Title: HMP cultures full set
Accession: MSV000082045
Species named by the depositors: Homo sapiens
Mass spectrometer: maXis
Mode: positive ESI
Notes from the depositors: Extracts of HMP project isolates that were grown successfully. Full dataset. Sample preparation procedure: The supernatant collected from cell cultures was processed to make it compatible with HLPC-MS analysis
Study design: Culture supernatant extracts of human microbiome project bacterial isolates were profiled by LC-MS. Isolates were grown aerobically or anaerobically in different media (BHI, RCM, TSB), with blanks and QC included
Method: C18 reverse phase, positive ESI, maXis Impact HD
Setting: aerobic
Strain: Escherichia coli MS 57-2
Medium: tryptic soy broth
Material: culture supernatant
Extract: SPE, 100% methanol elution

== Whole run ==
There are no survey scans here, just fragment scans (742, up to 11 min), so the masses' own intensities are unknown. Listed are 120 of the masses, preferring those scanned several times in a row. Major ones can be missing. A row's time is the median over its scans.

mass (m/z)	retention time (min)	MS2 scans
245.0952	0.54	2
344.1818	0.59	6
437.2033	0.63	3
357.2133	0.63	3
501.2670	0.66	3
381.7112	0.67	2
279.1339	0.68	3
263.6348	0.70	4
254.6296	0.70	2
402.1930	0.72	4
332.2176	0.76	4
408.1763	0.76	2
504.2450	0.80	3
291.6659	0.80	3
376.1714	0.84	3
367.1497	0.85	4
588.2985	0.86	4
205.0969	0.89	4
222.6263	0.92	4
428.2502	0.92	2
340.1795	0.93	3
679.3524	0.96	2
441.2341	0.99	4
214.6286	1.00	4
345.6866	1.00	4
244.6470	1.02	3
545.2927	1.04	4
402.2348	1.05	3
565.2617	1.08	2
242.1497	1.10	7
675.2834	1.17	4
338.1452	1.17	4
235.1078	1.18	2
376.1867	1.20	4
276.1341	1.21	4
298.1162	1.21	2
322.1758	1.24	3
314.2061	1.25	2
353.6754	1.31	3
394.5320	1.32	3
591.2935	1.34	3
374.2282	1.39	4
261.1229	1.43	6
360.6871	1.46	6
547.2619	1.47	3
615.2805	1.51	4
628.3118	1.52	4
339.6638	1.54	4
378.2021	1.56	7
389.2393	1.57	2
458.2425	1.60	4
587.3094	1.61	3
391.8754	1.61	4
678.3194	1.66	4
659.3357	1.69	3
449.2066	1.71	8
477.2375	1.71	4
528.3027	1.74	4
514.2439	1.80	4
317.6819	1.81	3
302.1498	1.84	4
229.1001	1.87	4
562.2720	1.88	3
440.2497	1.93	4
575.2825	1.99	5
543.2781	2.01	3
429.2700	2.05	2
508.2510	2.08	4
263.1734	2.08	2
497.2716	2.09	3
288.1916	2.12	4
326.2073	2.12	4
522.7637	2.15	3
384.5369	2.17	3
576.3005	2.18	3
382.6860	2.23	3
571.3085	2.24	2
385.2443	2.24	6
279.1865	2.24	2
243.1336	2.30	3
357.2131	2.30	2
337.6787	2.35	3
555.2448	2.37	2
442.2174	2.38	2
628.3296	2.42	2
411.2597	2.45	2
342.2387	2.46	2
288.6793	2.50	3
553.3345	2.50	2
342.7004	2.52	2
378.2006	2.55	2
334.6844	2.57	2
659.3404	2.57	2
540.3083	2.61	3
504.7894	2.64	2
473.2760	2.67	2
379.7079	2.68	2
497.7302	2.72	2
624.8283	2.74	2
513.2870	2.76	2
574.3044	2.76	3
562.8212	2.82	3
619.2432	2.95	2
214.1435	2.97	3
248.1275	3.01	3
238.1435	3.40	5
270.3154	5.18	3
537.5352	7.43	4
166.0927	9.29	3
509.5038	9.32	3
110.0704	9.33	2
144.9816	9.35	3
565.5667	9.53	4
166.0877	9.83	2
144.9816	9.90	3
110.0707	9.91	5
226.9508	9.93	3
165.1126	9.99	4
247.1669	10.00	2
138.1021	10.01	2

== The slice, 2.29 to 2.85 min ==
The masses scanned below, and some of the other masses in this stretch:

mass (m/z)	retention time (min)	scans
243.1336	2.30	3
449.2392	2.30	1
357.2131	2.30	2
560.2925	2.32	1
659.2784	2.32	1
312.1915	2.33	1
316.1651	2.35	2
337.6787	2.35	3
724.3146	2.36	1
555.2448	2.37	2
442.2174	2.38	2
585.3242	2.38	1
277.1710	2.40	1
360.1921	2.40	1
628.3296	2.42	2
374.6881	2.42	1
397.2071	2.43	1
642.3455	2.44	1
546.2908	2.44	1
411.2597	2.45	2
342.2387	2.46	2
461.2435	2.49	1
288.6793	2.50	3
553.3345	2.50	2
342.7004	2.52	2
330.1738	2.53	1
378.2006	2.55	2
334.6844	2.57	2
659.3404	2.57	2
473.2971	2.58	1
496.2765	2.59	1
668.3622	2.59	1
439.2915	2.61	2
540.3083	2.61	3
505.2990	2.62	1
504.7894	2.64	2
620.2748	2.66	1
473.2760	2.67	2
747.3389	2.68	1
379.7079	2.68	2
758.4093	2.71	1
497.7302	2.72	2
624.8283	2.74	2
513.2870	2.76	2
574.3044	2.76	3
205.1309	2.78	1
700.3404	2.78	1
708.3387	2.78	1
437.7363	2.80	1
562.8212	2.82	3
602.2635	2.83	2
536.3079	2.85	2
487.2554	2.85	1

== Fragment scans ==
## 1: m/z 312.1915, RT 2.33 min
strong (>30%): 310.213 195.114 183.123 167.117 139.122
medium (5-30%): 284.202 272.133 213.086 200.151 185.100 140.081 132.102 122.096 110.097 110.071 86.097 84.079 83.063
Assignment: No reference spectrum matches. Formula: undetermined. By mass alone: 139.122 C8H15N2+, 132.102 C6H14NO2+, 122.096 C8H12N+, 110.097 C7H12N+, 86.097 C5H12N+.

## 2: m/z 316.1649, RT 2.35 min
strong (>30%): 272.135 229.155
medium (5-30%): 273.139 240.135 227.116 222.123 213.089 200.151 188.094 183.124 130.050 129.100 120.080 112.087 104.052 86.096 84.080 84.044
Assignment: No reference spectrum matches. Formula: undetermined. By mass alone: 130.050 C5H8NO3+, 120.080 C8H10N+, 86.096 C5H12N+, 84.080 C5H10N+, 84.044 C4H6NO+.

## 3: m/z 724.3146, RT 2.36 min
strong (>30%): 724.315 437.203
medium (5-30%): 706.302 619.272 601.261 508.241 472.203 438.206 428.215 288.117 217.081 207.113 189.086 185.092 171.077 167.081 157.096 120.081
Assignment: Likely formula C31H45N7O13 ([M+H]+, ion C31H46N7O13+). Estimated probability 0.89.
Chance of each structure for C31H45N7O13 [M+H]+:
16% CC(NC(=O)C(CCC(=O)O)NC(=O)C(N)CO)C(=O)N1CCCC1C(=O)NC(CO)C(=O)NC(Cc1ccccc1)C(=O)NC(CO)C(=O)O (in silico)
4% CC(NC(=O)C(CO)NC(=O)C(N)CCC(=O)O)C(=O)N1CCCC1C(=O)NC(CO)C(=O)NC(Cc1ccccc1)C(=O)NC(CO)C(=O)O (in silico)
80% none of these
Fragment ions:
120.081 C8H10N+
157.096 C7H13N2O2+
167.081 C8H11N2O2+
171.077 C7H11N2O3+
185.092 C8H13N2O3+
189.086 C7H13N2O4+
207.113 C11H15N2O2+
619.272 C28H39N6O10+
706.302 C31H44N7O12+ (H2O lost)
724.315 C31H46N7O13+ precursor

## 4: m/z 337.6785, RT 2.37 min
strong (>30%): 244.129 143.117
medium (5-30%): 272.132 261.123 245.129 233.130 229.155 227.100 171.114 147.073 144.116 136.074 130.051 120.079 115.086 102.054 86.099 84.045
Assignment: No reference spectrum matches. Formula: undetermined. By mass alone: 115.086 C5H11N2O+, 102.054 C4H8NO2+, 84.045 C4H6NO+.

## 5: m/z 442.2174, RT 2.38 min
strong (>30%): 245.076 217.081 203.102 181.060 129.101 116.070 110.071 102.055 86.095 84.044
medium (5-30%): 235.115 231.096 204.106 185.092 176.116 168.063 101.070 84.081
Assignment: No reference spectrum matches. Tentative formulas, best first: C20H32N3O8+ 0.09. By mass alone: 116.070 C5H10NO2+, 102.055 C4H8NO2+, 101.070 C4H9N2O+, 86.095 C5H12N+, 84.081 C5H10N+, 84.044 C4H6NO+.

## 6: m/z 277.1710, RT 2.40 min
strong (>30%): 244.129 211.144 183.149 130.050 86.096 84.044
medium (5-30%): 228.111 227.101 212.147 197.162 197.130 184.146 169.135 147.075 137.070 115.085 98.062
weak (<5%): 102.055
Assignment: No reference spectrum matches. Formula: undetermined. By mass alone: 86.096 C5H12N+, 84.044 C4H6NO+.

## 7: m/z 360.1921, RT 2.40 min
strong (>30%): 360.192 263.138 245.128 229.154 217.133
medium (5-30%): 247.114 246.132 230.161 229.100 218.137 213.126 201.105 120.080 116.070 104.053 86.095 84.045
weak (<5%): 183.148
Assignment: [M+H]+ of C19H25N3O4; probably Pro-Phe-Pro, O=C(NC(Cc1ccccc1)C(=O)N1CCCC1C(=O)O)C1CCCN1 or a near isomer. Estimated probability 0.72. Likely class: Polypeptides.
Fragment ions:
84.045 C4H6NO+
86.095 C5H12N+
116.070 C5H10NO2+
120.080 C8H10N+
183.148 C10H19N2O+
213.126 C15H17O+
217.133 C13H17N2O+
229.100 C18H13+
229.154 C11H21N2O3+
245.128 C14H17N2O2+
263.138 C14H19N2O3+ (C5H7NO lost)
360.192 C19H26N3O4+ precursor

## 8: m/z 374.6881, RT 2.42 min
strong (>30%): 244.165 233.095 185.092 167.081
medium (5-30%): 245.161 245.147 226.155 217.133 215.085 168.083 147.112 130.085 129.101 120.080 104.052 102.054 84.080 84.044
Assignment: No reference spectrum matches. Formula: undetermined. By mass alone: 147.112 C6H15N2O2+, 102.054 C4H8NO2+, 84.080 C5H10N+, 84.044 C4H6NO+.

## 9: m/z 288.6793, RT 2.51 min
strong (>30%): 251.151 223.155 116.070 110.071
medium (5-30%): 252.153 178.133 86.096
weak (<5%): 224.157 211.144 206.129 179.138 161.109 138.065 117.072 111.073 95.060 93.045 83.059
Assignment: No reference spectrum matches. Formula: undetermined. By mass alone: 86.096 C5H12N+.

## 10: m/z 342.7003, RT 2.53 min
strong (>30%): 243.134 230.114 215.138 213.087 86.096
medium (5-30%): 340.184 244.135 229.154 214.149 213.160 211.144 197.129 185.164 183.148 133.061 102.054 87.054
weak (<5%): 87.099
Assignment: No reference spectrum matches. Formula: undetermined. By mass alone: 102.054 C4H8NO2+, 87.054 C3H7N2O+, 86.096 C5H12N+.

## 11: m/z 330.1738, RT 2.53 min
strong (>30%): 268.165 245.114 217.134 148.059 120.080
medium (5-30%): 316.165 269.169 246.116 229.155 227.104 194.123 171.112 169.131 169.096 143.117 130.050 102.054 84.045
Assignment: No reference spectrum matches. Formula: undetermined. By mass alone: 130.050 C5H8NO3+, 120.080 C8H10N+, 102.054 C4H8NO2+, 84.045 C4H6NO+.

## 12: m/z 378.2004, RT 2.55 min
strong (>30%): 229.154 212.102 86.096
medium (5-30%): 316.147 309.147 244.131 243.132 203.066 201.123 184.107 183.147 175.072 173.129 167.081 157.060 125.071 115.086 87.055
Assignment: Probably not a sample metabolite as such: magnesium adduct ion, MgC18H30N2O5+. Estimated probability 0.60.

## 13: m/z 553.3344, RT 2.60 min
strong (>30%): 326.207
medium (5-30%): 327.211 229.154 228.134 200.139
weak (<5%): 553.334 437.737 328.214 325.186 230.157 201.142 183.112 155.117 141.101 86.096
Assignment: Tentatively CCC(C)C(NC(=O)C(N)CC(N)=O)C(=O)N1CCCC1C(=O)N1CCCC1C(=O)NC(CC(C)C)C(=O)O or a related isomer (C26H44N6O7, [M+H]+). Estimated probability 0.52.
Fragment ions:
200.139 C9H18N3O2+
228.134 C10H18N3O3+
229.154 C11H21N2O3+
325.186 C15H25N4O4+
326.207 C16H28N3O4+
553.334 C26H45N6O7+ precursor

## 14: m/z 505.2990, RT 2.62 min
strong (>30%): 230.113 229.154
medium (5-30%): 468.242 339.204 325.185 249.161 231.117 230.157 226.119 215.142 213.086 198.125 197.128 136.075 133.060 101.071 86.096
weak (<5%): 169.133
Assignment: Likely formula C26H40N4O6 ([M+H]+, ion C26H41N4O6+). Estimated probability 0.87.
Fragment ions:
86.096 C5H12N+
101.071 C4H9N2O+
133.060 C4H9N2O3+
136.075 C8H10NO+
169.133 C9H17N2O+
197.128 C10H17N2O2+
213.086 C9H13N2O4+
215.142 C15H19O+
226.119 C10H16N3O3+
229.154 C11H21N2O3+
230.113 C9H16N3O4+
249.161 C14H21N2O2+
325.185 C15H25N4O4+

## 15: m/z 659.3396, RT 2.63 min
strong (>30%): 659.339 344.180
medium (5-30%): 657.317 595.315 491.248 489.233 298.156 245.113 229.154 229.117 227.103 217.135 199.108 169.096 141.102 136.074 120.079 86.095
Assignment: Tentative composition C32H47N6O9+. Estimated probability 0.57.
Chance of each structure for C32H46N6O9 [M+H]+:
11% CC(NC(=O)C1CCCN1)C(=O)NC(Cc1ccccc1)C(=O)N1CCCC1C(=O)NC(CCCCNC(=O)CCC(=O)O)C(=O)O (in silico)
7% CC(NC(=O)C(N)C(C)C)C(=O)N1CCCC1C(=O)NC(Cc1ccccc1)C(=O)N1CCCC1C(=O)NC(CCC(=O)O)C(=O)O
82% none of these
Fragment ions:
86.095 C5H12N+
120.079 C8H10N+
136.074 C6H8N4+•
141.102 C7H13N2O+
169.096 C8H13N2O2+
199.108 C9H15N2O3+
229.154 C11H21N2O3+
344.180 C15H26N3O6+
489.233 C24H33N4O7+
491.248 C24H35N4O7+
659.339 C32H47N6O9+ precursor

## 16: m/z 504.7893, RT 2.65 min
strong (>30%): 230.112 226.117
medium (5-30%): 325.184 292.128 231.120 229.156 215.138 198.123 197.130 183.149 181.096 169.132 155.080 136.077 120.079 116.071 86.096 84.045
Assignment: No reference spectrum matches. Formula: undetermined. By mass alone: 116.071 C5H10NO2+, 86.096 C5H12N+, 84.045 C4H6NO+.

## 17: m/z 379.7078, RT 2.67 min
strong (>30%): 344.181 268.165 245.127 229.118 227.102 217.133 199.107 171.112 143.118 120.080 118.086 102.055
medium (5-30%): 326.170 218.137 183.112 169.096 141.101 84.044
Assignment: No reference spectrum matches. Formula: undetermined. By mass alone: 118.086 C5H12NO2+, 102.055 C4H8NO2+, 84.044 C4H6NO+.

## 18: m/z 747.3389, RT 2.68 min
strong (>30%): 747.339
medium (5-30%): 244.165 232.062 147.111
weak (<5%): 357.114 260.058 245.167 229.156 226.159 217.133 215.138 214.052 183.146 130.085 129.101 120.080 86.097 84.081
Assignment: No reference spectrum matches. Formula: undetermined. By mass alone: 147.111 C6H15N2O2+, 120.080 C8H10N+, 86.097 C5H12N+, 84.081 C5H10N+.

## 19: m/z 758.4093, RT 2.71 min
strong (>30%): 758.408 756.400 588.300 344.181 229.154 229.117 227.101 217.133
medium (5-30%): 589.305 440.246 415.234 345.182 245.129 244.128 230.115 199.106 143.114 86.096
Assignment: Likely formula C37H55N7O10 ([M+H]+, ion C37H56N7O10+). Estimated probability 0.74.
Fragment ions:
86.096 C5H12N+
217.133 C13H17N2O+
227.101 C10H15N2O4+
229.154 C11H21N2O3+
230.115 C10H12N7+
245.129 C14H17N2O2+
758.408 C37H56N7O10+ precursor

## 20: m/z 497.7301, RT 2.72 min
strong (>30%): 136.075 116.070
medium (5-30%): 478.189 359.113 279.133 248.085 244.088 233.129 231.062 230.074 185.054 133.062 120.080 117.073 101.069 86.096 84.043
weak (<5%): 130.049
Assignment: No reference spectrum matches. Formula: undetermined. By mass alone: 120.080 C8H10N+, 116.070 C5H10NO2+, 86.096 C5H12N+.

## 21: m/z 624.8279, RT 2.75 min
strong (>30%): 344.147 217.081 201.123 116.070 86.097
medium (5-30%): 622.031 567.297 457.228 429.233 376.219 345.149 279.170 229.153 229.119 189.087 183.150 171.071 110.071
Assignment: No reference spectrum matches. Formula: undetermined. By mass alone: 116.070 C5H10NO2+, 86.097 C5H12N+.

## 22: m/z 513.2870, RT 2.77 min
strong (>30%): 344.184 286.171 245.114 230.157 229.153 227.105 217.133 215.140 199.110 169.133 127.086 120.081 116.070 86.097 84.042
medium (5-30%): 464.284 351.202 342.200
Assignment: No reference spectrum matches. Formula: undetermined. By mass alone: 120.081 C8H10N+, 116.070 C5H10NO2+, 86.097 C5H12N+.

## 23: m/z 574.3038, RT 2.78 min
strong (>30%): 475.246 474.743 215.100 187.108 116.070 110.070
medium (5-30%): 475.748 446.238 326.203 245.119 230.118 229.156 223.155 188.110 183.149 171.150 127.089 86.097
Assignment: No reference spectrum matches. Formula: undetermined. By mass alone: 116.070 C5H10NO2+, 86.097 C5H12N+.

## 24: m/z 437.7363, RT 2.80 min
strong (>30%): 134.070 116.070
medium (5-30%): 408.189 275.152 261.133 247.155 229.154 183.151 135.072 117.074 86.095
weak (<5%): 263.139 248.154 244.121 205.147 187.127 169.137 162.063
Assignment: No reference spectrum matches. Formula: undetermined. By mass alone: 116.070 C5H10NO2+, 86.095 C5H12N+.

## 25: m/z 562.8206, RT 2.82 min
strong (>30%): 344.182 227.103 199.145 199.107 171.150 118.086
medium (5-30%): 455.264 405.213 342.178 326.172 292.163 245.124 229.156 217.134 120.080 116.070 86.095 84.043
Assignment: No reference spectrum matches. Formula: undetermined. By mass alone: 120.080 C8H10N+, 118.086 C5H12NO2+, 116.070 C5H10NO2+, 86.095 C5H12N+.

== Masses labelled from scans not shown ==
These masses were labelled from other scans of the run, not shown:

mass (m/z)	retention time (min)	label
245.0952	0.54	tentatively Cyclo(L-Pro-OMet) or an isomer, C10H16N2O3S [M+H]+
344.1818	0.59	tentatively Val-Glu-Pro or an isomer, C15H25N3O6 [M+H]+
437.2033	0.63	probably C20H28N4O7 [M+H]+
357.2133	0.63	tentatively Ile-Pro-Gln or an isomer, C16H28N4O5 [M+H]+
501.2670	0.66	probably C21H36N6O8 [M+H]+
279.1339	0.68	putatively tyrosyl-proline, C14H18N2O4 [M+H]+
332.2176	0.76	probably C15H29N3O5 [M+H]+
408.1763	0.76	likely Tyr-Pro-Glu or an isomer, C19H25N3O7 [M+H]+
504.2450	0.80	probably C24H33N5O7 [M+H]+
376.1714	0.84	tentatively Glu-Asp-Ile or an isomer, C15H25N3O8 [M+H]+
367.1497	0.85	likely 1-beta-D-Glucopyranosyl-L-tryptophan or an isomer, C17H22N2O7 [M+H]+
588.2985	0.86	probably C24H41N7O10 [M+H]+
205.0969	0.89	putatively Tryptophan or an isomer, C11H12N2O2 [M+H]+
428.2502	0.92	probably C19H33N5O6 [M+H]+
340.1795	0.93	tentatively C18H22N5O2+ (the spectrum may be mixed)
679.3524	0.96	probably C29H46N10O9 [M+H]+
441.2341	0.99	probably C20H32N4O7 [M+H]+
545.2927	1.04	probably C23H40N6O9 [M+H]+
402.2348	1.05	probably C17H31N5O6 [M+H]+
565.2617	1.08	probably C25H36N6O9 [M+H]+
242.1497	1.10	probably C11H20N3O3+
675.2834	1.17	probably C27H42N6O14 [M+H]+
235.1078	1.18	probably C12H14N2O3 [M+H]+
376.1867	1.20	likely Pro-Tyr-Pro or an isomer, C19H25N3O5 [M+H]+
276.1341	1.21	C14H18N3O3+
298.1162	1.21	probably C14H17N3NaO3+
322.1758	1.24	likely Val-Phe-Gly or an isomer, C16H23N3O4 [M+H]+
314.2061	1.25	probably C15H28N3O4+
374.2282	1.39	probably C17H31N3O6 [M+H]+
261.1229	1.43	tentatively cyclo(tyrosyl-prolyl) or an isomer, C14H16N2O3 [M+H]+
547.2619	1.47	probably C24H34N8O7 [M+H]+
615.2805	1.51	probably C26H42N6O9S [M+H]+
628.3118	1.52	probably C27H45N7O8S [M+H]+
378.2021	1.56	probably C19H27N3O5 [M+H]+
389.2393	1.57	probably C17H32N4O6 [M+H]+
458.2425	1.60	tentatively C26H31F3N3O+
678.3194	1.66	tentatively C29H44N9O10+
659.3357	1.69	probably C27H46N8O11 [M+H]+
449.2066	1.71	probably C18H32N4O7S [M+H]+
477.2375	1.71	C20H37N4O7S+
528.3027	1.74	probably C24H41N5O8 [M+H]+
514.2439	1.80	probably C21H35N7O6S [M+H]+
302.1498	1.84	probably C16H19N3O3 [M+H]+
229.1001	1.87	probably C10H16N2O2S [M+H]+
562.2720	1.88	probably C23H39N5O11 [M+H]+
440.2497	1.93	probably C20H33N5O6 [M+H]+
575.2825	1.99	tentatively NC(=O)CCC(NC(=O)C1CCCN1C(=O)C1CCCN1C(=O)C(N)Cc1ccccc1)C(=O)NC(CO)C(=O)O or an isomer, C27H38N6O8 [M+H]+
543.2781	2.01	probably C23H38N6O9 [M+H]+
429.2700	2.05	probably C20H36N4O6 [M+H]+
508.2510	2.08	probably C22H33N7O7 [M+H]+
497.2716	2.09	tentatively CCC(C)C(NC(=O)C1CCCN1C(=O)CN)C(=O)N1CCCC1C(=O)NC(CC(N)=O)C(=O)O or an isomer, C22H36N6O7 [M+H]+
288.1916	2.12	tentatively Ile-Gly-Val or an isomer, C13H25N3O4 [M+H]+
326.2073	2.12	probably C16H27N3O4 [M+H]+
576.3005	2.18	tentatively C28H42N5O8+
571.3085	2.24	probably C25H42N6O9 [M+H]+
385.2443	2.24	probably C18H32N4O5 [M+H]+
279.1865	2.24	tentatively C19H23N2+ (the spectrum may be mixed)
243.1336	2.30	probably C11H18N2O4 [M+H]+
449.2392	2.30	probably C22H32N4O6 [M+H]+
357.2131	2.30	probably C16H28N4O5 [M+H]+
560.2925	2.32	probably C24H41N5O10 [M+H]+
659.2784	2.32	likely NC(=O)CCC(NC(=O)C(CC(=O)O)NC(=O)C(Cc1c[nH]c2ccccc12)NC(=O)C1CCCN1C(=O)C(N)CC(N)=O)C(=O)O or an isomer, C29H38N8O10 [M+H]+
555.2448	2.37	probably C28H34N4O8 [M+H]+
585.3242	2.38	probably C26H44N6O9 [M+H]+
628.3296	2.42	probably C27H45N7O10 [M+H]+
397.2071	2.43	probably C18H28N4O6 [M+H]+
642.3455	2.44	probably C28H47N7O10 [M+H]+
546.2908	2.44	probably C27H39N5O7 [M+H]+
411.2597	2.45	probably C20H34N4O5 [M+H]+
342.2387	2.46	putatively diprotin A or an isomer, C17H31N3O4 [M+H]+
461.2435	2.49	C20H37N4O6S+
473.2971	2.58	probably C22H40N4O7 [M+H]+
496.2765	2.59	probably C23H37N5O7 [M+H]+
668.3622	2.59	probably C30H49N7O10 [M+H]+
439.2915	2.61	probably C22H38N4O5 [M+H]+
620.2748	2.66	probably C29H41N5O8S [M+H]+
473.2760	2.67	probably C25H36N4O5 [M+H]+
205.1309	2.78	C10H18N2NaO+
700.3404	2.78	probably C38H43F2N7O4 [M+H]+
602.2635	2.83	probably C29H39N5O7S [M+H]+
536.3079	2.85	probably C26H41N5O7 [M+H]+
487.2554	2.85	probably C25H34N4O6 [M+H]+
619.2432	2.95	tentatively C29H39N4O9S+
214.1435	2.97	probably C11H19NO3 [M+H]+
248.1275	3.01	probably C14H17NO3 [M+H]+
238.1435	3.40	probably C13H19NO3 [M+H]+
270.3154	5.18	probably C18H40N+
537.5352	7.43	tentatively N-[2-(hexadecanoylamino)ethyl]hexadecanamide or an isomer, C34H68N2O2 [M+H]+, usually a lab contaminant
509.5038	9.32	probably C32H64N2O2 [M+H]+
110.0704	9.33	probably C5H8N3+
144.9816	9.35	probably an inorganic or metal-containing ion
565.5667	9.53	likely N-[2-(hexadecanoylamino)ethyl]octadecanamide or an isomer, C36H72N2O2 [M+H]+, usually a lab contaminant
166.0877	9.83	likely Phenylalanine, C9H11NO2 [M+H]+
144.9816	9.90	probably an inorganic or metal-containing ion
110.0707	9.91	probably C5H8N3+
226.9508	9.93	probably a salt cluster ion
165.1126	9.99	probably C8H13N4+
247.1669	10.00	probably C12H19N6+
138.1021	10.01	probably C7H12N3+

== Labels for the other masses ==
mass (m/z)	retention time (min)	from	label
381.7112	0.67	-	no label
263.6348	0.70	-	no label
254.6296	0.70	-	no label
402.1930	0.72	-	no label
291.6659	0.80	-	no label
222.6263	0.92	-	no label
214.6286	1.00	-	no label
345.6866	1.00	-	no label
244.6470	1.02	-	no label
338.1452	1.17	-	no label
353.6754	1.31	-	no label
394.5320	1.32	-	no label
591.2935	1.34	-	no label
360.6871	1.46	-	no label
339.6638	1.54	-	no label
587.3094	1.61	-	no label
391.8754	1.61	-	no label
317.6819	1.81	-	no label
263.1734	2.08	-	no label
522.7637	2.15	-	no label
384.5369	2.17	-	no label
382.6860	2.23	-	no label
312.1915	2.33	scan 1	no label
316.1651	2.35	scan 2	no label
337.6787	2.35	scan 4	no label
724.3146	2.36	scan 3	probably C31H45N7O13 [M+H]+
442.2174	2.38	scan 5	no label
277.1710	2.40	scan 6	no label
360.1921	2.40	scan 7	likely Pro-Phe-Pro or an isomer, C19H25N3O4 [M+H]+
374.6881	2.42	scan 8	no label
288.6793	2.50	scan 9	no label
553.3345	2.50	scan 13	tentatively CCC(C)C(NC(=O)C(N)CC(N)=O)C(=O)N1CCCC1C(=O)N1CCCC1C(=O)NC(CC(C)C)C(=O)O or an isomer, C26H44N6O7 [M+H]+
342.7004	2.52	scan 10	no label
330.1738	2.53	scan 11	no label
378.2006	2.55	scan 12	probably a magnesium adduct ion
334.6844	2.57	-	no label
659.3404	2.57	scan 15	tentatively C32H47N6O9+
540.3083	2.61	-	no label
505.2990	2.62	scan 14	probably C26H40N4O6 [M+H]+
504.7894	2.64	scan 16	no label
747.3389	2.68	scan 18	no label
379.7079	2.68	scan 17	no label
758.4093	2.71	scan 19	probably C37H55N7O10 [M+H]+
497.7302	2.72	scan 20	no label
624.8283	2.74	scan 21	no label
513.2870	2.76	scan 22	no label
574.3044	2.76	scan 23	no label
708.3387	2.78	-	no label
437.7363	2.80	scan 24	no label
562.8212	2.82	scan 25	no label
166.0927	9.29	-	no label